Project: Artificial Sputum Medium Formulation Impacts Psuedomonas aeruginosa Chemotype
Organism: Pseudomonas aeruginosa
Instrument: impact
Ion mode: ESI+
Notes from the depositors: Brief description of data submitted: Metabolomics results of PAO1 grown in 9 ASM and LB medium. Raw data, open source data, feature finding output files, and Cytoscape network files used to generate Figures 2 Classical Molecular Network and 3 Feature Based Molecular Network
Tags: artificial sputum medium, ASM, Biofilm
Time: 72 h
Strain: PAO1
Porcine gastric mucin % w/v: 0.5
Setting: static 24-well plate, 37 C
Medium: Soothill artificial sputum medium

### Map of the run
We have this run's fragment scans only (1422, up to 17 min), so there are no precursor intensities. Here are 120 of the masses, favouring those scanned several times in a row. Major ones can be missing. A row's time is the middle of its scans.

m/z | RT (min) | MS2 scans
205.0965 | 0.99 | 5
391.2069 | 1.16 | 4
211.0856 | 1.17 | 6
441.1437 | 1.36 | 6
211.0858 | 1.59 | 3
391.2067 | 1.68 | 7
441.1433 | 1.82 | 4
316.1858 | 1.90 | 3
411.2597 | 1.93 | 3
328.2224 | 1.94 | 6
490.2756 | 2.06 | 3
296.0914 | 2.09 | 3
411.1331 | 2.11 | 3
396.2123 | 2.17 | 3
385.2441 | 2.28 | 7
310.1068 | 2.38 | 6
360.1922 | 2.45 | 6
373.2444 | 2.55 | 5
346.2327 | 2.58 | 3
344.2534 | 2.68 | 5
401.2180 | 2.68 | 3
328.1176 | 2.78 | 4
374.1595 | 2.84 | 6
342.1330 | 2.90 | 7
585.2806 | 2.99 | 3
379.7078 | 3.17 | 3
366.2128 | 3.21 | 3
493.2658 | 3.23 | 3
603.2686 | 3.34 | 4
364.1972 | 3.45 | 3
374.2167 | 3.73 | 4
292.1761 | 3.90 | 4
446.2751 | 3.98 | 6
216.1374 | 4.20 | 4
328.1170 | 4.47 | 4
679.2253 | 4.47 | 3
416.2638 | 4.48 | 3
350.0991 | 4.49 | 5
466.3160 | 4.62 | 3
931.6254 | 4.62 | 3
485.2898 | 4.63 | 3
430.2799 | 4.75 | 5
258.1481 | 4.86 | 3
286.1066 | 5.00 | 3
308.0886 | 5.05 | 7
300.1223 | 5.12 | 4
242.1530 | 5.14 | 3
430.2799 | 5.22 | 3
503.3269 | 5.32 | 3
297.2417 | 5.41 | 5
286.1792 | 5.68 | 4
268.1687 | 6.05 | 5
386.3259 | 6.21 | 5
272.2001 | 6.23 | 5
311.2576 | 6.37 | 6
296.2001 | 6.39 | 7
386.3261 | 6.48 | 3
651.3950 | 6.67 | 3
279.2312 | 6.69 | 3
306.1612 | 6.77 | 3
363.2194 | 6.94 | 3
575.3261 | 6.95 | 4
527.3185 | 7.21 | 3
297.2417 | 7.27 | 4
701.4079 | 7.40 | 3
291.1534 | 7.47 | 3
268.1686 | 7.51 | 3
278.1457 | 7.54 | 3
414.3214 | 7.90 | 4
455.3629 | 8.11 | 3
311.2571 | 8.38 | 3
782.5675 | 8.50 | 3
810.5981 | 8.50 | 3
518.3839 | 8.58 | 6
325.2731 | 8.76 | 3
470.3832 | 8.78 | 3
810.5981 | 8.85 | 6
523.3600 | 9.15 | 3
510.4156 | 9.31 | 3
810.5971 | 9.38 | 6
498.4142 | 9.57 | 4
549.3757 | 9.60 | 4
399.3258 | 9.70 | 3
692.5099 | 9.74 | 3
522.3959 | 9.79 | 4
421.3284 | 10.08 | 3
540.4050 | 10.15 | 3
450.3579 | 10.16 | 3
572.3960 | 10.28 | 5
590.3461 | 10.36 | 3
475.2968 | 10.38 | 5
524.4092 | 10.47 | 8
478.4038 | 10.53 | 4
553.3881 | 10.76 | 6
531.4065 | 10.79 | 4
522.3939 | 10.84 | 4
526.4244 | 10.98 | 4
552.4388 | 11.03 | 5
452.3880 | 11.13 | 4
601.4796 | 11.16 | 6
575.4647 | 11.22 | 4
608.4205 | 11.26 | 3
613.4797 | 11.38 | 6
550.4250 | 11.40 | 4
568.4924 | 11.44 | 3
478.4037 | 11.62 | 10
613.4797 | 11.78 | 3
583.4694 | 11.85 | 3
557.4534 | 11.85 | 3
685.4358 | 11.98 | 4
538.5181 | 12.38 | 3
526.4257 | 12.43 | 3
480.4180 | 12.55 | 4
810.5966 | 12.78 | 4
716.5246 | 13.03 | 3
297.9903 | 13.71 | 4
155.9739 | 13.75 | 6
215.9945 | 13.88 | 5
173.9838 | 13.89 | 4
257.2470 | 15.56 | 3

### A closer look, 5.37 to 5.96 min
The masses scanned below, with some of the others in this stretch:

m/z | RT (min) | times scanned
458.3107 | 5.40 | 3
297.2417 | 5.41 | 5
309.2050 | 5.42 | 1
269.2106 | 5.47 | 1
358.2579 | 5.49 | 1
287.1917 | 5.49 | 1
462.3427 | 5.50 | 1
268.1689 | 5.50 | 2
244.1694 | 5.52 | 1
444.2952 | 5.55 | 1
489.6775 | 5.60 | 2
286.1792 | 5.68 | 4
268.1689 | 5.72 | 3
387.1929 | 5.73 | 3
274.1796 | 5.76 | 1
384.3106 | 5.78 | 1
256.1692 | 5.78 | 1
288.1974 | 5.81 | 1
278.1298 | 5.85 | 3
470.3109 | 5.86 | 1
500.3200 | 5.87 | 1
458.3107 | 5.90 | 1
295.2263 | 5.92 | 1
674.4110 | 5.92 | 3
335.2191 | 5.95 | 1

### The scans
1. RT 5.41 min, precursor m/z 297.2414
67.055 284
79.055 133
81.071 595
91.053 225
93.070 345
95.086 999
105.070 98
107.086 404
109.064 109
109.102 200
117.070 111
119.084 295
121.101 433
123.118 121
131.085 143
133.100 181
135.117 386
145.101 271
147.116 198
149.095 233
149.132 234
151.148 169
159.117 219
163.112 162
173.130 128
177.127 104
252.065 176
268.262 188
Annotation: Ion formula C18H33O3+; adduct and structure open. (p = 1.00).
Fragment ions:
  m/z 67.055 C5H7+
  m/z 79.055 C6H7+
  m/z 81.071 C6H9+
  m/z 91.053 C7H7+
  m/z 93.070 C7H9+
  m/z 95.086 C7H11+
  m/z 105.070 C8H9+
  m/z 107.086 C8H11+
  m/z 109.064 C7H9O+
  m/z 109.102 C8H13+
  m/z 117.070 C9H9+
  m/z 121.101 C9H13+
  m/z 131.085 C10H11+
  m/z 133.100 C10H13+
  m/z 135.117 C10H15+
  m/z 145.101 C11H13+
  m/z 147.116 C11H15+
  m/z 149.132 C11H17+
  m/z 151.148 C11H19+
  m/z 159.117 C12H15+
  m/z 163.112 C11H15O+

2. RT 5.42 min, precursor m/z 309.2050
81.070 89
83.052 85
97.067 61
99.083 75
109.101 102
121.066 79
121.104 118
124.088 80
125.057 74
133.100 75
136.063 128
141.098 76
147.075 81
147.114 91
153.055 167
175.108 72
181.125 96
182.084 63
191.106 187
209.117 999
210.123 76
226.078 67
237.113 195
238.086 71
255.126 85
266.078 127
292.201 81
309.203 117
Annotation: Ion formula probably C18H29O4+. (p = 0.86).
Fragment ions:
  m/z 81.070 C6H9+
  m/z 109.101 C8H13+
  m/z 133.100 C10H13+
  m/z 153.055 C8H9O3+
  m/z 191.106 C12H15O2+
  m/z 209.117 C12H17O3+
  m/z 237.113 C13H17O4+ (loss of C5H12)
  m/z 309.203 C18H29O4+ (precursor)

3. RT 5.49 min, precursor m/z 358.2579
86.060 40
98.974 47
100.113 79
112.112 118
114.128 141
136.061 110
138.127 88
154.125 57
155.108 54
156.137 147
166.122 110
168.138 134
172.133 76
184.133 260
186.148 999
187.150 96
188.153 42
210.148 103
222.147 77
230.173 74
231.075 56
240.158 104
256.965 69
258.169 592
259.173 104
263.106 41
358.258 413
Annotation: Formula candidates: C19H36NO5+, score 0.54. If C19H36NO5+: fragment formulas: 258.169 C13H24NO4+, 240.158 C13H22NO3+, 210.148 C12H20NO2+, 186.148 C10H20NO2+, 184.133 C10H18NO2+, 172.133 C9H18NO2+, 168.138 C10H18NO+, 166.122 C10H16NO+, 138.127 C9H16N+, 114.128 C7H16N+, 112.112 C7H14N+, 86.060 C4H8NO+.

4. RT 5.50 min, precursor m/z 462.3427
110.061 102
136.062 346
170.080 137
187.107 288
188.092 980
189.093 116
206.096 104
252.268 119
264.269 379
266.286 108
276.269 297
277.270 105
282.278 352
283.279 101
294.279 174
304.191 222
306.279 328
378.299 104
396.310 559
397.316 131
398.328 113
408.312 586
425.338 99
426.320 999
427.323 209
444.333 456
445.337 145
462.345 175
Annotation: Ion C24H48NO7+, likely [M+H]+ of C24H47NO7; structure open. (p = 0.93).
Ranked candidates for C24H47NO7 [M+H]+:
  CCCCCCCCCCCCCC=CC(O)C(CO)NC(C=O)C(O)C(O)C(O)CO (in silico) (0.07)
  CCCCCCCC(CCCCCC=CC(O)C(N)CO)C1OC(CO)C(O)C(O)C1O (0.05)
  CCCCCCCCCCCCCC=CC(O)(C(N)CO)C1OC(CO)C(O)C(O)C1O (0.04)
  none of these (0.84)
Fragment ions:
  m/z 170.080 C8H12NO3+
  m/z 188.092 C8H14NO4+
  m/z 252.268 C17H34N+
  m/z 264.269 C18H34N+
  m/z 282.278 C18H36NO+
  m/z 294.279 C19H36NO+
  m/z 378.299 C23H40NO3+
  m/z 396.310 C23H42NO4+
  m/z 398.328 C23H44NO4+ (loss of CH2O2 + H2O)
  m/z 408.312 C24H42NO4+ (loss of 3 H2O)
  m/z 426.320 C24H44NO5+ (loss of 2 H2O)
  m/z 444.333 C24H46NO6+ (loss of H2O)
  m/z 462.345 C24H48NO7+ (precursor)

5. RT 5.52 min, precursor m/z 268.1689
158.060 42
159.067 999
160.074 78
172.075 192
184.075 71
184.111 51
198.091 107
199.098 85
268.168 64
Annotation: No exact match. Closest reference: 2-(hept-2-en-1-yl)quinolin-4(1H)-one, CCCCC=CCc1cc(=O)c2ccccc2[nH]1 ([M+H]+ 242.1539), shifted by +26.0157 (+C2H2). Ion C18H22NO+, neutral C18H21NO. Likely change: C2H2 more (two carbons and a double bond).
Fragment ions:
  m/z 158.060 C10H8NO+
  m/z 159.067 C10H9NO+•
  m/z 160.074 C10H10NO+
  m/z 172.075 C11H10NO+ (loss of C7H12)
  m/z 198.091 C13H12NO+ (loss of C5H10)
  m/z 268.168 C18H22NO+ (precursor)

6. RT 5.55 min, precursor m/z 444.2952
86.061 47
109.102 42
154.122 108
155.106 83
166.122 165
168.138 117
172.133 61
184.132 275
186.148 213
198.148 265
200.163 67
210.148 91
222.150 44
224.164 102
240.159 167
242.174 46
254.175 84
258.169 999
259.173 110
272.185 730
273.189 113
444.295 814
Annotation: Formula candidates: C23H42NO7+, score 0.61. If C23H42NO7+: fragment formulas: 272.185 C14H26NO4+, 258.169 C13H24NO4+, 254.175 C14H24NO3+, 242.174 C13H24NO3+, 240.159 C13H22NO3+, 224.164 C13H22NO2+, 210.148 C12H20NO2+, 200.163 C11H22NO2+, 198.148 C11H20NO2+, 186.148 C10H20NO2+, 184.132 C10H18NO2+, 172.133 C9H18NO2+, 168.138 C10H18NO+, 166.122 C10H16NO+, 155.106 C9H15O2+, 154.122 C9H16NO+, 109.102 C8H13+.

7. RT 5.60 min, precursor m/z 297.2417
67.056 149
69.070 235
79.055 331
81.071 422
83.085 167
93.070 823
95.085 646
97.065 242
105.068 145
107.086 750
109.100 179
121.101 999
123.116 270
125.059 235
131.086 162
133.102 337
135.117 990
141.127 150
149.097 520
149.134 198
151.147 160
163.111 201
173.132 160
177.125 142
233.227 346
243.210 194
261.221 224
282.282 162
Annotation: Ion formula C18H33O3+; adduct and structure open. (p = 1.00).
Fragment ions:
  m/z 69.070 C5H9+
  m/z 79.055 C6H7+
  m/z 81.071 C6H9+
  m/z 83.085 C6H11+
  m/z 93.070 C7H9+
  m/z 95.085 C7H11+
  m/z 97.065 C6H9O+
  m/z 107.086 C8H11+
  m/z 109.100 C8H13+
  m/z 121.101 C9H13+
  m/z 123.116 C9H15+
  m/z 125.059 C7H9O2+
  m/z 133.102 C10H13+
  m/z 135.117 C10H15+
  m/z 141.127 C9H17O+
  m/z 151.147 C11H19+
  m/z 163.111 C11H15O+
  m/z 233.227 C17H29+ (loss of CH2O2 + H2O)
  m/z 243.210 C18H27+ (loss of 3 H2O)
  m/z 261.221 C18H29O+ (loss of 2 H2O)

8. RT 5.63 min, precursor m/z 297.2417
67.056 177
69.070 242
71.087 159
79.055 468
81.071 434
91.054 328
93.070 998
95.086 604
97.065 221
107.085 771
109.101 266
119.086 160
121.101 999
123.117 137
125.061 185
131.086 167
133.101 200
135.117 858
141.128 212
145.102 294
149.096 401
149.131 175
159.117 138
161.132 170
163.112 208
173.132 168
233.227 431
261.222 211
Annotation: Ion formula C18H33O3+; adduct and structure open. (p = 1.00).
Fragment ions:
  m/z 69.070 C5H9+
  m/z 91.054 C7H7+
  m/z 93.070 C7H9+
  m/z 95.086 C7H11+
  m/z 97.065 C6H9O+
  m/z 107.085 C8H11+
  m/z 109.101 C8H13+
  m/z 119.086 C9H11+
  m/z 121.101 C9H13+
  m/z 123.117 C9H15+
  m/z 131.086 C10H11+
  m/z 133.101 C10H13+
  m/z 135.117 C10H15+
  m/z 145.102 C11H13+
  m/z 149.096 C10H13O+
  m/z 159.117 C12H15+
  m/z 161.132 C12H17+
  m/z 163.112 C11H15O+
  m/z 233.227 C17H29+ (loss of CH2O2 + H2O)
  m/z 261.222 C18H29O+ (loss of 2 H2O)

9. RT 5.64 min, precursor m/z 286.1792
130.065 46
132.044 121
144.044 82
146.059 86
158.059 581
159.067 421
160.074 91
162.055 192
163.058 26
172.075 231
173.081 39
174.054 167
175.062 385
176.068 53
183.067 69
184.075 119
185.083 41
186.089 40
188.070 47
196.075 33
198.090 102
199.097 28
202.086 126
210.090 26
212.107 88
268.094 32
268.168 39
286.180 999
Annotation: [M+H]+ of C18H23NO2; best candidate, uncertain: 1-hydroxy-2-(non-1-en-1-yl)quinolin-4-one, CCCCCCCC=Cc1cc(=O)c2ccccc2n1O. (p = 0.58). Class: Quinolines and derivatives.
Ranked candidates for C18H23NO2 [M+H]+:
  1-hydroxy-2-(non-1-en-1-yl)quinolin-4-one, CCCCCCCC=Cc1cc(=O)c2ccccc2n1O (0.58)
  CCCCCC=CCc1c(C)c(O)c2ccccc2[n+]1[O-] (0.17)
  none of these (0.25)
Fragment ions:
  m/z 130.065 C9H8N+
  m/z 132.044 C8H6NO+
  m/z 144.044 C9H6NO+
  m/z 146.059 C9H8NO+
  m/z 158.059 C10H8NO+
  m/z 159.067 C10H9NO+•
  m/z 162.055 C9H8NO2+
  m/z 172.075 C11H10NO+
  m/z 174.054 C10H8NO2+
  m/z 175.062 C10H9NO2+•
  m/z 183.067 C12H9NO+•
  m/z 184.075 C12H10NO+
  m/z 188.070 C11H10NO2+ (loss of C7H14)
  m/z 198.090 C13H12NO+ (loss of C5H12O)
  m/z 202.086 C12H12NO2+ (loss of C6H12)
  m/z 212.107 C14H14NO+ (loss of C4H10O)
  m/z 268.168 C18H22NO+ (loss of H2O)
  m/z 286.180 C18H24NO2+ (precursor)

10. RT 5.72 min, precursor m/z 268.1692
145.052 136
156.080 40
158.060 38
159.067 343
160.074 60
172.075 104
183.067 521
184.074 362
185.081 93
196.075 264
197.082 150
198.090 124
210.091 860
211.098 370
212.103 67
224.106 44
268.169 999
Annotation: Appears at about the same time as scan 9, and the two masses fit one molecule, C18H23NO2, as [M+H]+ there and [M+H-H2O]+ here. The ion is then C18H22NO+.
Fragment ions:
  m/z 145.052 C9H7NO+•
  m/z 156.080 C11H10N+
  m/z 158.060 C10H8NO+
  m/z 159.067 C10H9NO+•
  m/z 172.075 C11H10NO+ (loss of C7H12)
  m/z 183.067 C12H9NO+•
  m/z 196.075 C13H10NO+ (loss of C5H12)
  m/z 197.082 C13H11NO+•
  m/z 198.090 C13H12NO+ (loss of C5H10)
  m/z 210.091 C14H12NO+ (loss of C4H10)
  m/z 211.098 C14H13NO+•
  m/z 224.106 C15H14NO+ (loss of C3H8)
  m/z 268.169 C18H22NO+ (precursor)

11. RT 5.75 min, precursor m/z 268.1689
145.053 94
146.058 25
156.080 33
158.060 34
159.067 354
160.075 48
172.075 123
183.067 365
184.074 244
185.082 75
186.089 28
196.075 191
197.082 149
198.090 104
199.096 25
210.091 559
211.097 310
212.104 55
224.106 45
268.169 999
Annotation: Appears at about the same time as scan 9, and together they fit one molecule, C18H23NO2, as [M+H]+ there and [M+H-H2O]+ here. So this ion is probably C18H22NO+.
Fragment ions:
  m/z 156.080 C11H10N+
  m/z 158.060 C10H8NO+
  m/z 159.067 C10H9NO+•
  m/z 160.075 C10H10NO+
  m/z 172.075 C11H10NO+ (loss of C7H12)
  m/z 183.067 C12H9NO+•
  m/z 185.082 C12H11NO+•
  m/z 196.075 C13H10NO+ (loss of C5H12)
  m/z 197.082 C13H11NO+•
  m/z 198.090 C13H12NO+ (loss of C5H10)
  m/z 210.091 C14H12NO+ (loss of C4H10)
  m/z 211.097 C14H13NO+•
  m/z 224.106 C15H14NO+ (loss of C3H8)
  m/z 268.169 C18H22NO+ (precursor)

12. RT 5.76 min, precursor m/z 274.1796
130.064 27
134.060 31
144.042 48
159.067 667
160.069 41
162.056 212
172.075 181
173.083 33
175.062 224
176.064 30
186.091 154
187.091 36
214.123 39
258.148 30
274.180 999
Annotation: Ion C17H24NO2+, likely [M+H]+ of C17H23NO2; structure open. (p = 0.97). Class: Quinolines and derivatives.
Ranked candidates for C17H23NO2 [M+H]+:
  2-n-octyl-4-hydroxyquinoline N-oxide, CCCCCCCCc1cc(O)c2ccccc2[n+]1[O-] (0.48)
  2-heptyl-1-methoxy-4(1H)-quinolinone, CCCCCCCc1cc(=O)c2ccccc2n1OC (0.05)
  none of these (0.47)
Fragment ions:
  m/z 130.064 C9H8N+
  m/z 134.060 C8H8NO+
  m/z 159.067 C10H9NO+•
  m/z 172.075 C11H10NO+
  m/z 175.062 C10H9NO2+•
  m/z 186.091 C12H12NO+ (loss of C5H12O)
  m/z 214.123 C14H16NO+ (loss of C3H8O)
  m/z 258.148 C16H20NO2+ (loss of CH4)
  m/z 274.180 C17H24NO2+ (precursor)

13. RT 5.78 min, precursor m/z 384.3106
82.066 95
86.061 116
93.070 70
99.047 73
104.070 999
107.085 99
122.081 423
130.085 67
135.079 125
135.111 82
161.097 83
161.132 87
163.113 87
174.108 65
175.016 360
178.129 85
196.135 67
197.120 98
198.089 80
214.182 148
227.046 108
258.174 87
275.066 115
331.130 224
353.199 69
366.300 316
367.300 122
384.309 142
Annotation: Ion formula C22H42NO4+; adduct and structure open. (p = 0.92).
Fragment ions:
  m/z 93.070 C7H9+
  m/z 104.070 C4H10NO2+
  m/z 107.085 C8H11+
  m/z 122.081 C4H12NO3+
  m/z 161.132 C12H17+
  m/z 366.300 C22H40NO3+ (loss of H2O)
  m/z 384.309 C22H42NO4+ (precursor)

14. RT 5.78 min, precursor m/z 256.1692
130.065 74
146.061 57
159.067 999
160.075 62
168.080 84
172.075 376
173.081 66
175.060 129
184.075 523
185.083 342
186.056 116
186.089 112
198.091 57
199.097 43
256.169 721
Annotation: Comes out with scan 12, and the two masses fit one molecule, C17H23NO2, as [M+H]+ there and [M+H-H2O]+ here. The ion is then C17H22NO+.
Fragment ions:
  m/z 130.065 C9H8N+
  m/z 159.067 C10H9NO+•
  m/z 160.075 C10H10NO+ (loss of C7H12)
  m/z 168.080 C12H10N+ (loss of C5H12O)
  m/z 172.075 C11H10NO+ (loss of C6H12)
  m/z 184.075 C12H10NO+ (loss of C5H12)
  m/z 185.083 C12H11NO+•
  m/z 198.091 C13H12NO+ (loss of C4H10)
  m/z 256.169 C17H22NO+ (precursor)

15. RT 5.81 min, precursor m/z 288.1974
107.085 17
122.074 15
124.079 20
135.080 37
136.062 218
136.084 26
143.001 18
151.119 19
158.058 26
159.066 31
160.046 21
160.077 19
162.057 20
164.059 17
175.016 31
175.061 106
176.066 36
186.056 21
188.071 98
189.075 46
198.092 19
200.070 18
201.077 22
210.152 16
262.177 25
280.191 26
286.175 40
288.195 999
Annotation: Fragments with one fitting formula: 135.080 C9H11O+.

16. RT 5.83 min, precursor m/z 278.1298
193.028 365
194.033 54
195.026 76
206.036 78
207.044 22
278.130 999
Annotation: Ion C16H21ClNO+, likely [M+H]+ of C16H20ClNO; structure open. (p = 1.00). Class: Quinolines and derivatives.
Fragment ions:
  m/z 193.028 C10H8ClNO+•
  m/z 206.036 C11H9ClNO+ (loss of C5H12)
  m/z 278.130 C16H21ClNO+ (precursor)

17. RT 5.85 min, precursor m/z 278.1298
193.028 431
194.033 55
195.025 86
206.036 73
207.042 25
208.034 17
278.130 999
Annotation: Ion C16H21ClNO+, likely [M+H]+ of C16H20ClNO; structure open. (p = 1.00).
Fragment ions:
  m/z 193.028 C10H8ClNO+•
  m/z 206.036 C11H9ClNO+ (loss of C5H12)
  m/z 278.130 C16H21ClNO+ (precursor)

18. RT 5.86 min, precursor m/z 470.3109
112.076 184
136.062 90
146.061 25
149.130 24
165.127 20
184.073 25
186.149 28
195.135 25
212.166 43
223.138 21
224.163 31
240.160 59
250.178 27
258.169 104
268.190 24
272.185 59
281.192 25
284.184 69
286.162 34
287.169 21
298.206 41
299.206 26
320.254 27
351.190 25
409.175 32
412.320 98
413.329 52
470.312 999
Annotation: Fragments with one fitting formula: 112.076 C6H10NO+.

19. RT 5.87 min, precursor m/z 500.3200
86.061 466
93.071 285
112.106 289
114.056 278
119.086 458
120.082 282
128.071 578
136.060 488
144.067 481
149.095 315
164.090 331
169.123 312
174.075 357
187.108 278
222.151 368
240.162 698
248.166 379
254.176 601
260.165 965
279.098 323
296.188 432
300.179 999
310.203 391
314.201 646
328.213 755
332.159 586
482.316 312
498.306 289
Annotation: Fragments with one fitting formula: 128.071 C6H10NO2+, 119.086 C9H11+, 114.056 C5H8NO2+, 86.061 C4H8NO+.

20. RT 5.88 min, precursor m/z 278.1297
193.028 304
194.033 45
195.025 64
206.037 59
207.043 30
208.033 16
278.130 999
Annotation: Ion C16H21ClNO+, likely [M+H]+ of C16H20ClNO; structure open. (p = 1.00). Class: Quinolines and derivatives.
Fragment ions:
  m/z 193.028 C10H8ClNO+•
  m/z 206.037 C11H9ClNO+ (loss of C5H12)
  m/z 278.130 C16H21ClNO+ (precursor)

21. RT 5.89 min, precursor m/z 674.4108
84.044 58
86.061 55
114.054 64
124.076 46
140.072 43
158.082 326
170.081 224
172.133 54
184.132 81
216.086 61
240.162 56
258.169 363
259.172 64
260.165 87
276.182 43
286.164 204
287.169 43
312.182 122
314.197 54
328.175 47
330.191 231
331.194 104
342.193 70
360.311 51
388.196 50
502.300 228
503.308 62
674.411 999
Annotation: Fragments with one fitting formula: 172.133 C9H18NO2+, 170.081 C8H12NO3+, 114.054 C5H8NO2+, 84.044 C4H6NO+.

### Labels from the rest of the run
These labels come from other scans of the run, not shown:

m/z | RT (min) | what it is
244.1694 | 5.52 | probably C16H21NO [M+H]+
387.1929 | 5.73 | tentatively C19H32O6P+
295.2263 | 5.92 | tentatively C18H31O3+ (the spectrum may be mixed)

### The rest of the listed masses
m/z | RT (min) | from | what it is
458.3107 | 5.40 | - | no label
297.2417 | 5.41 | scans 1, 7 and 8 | C18H33O3+
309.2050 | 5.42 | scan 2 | tentatively C18H29O4+
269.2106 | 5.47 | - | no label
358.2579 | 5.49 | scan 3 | no label
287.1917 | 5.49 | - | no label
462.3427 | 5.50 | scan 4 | probably C24H47NO7 [M+H]+
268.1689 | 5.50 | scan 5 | probably C18H21NO [M+H]+
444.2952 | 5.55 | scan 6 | no label
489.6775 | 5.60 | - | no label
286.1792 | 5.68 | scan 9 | tentatively 1-hydroxy-2-(non-1-en-1-yl)quinolin-4-one, C18H23NO2 [M+H]+
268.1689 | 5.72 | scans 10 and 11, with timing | probably [M+H-H2O]+ of the molecule that gives 286.1792 (tentatively 1-hydroxy-2-(non-1-en-1-yl)quinolin-4-one)
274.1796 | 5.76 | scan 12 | probably C17H23NO2 [M+H]+
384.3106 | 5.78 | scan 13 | C22H42NO4+
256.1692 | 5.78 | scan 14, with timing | probably [M+H-H2O]+ of the molecule that gives 274.1796 (C17H23NO2)
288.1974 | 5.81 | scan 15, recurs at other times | no label (perhaps background, or a peak's tail)
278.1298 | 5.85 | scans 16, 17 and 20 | probably C16H20ClNO [M+H]+
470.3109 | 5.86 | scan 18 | no label
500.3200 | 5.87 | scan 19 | no label
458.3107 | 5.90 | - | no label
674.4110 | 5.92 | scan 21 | no label
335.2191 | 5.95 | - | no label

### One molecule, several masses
- At 5.68 min, 2 masses probably come from one molecule, tentatively 1-hydroxy-2-(non-1-en-1-yl)quinolin-4-one (C18H23NO2): 286.1792 [M+H]+ and 268.1689 [M+H-H2O]+.
- At 5.76 min, 2 masses probably come from one molecule, C17H23NO2: 274.1796 [M+H]+ and 256.1692 [M+H-H2O]+.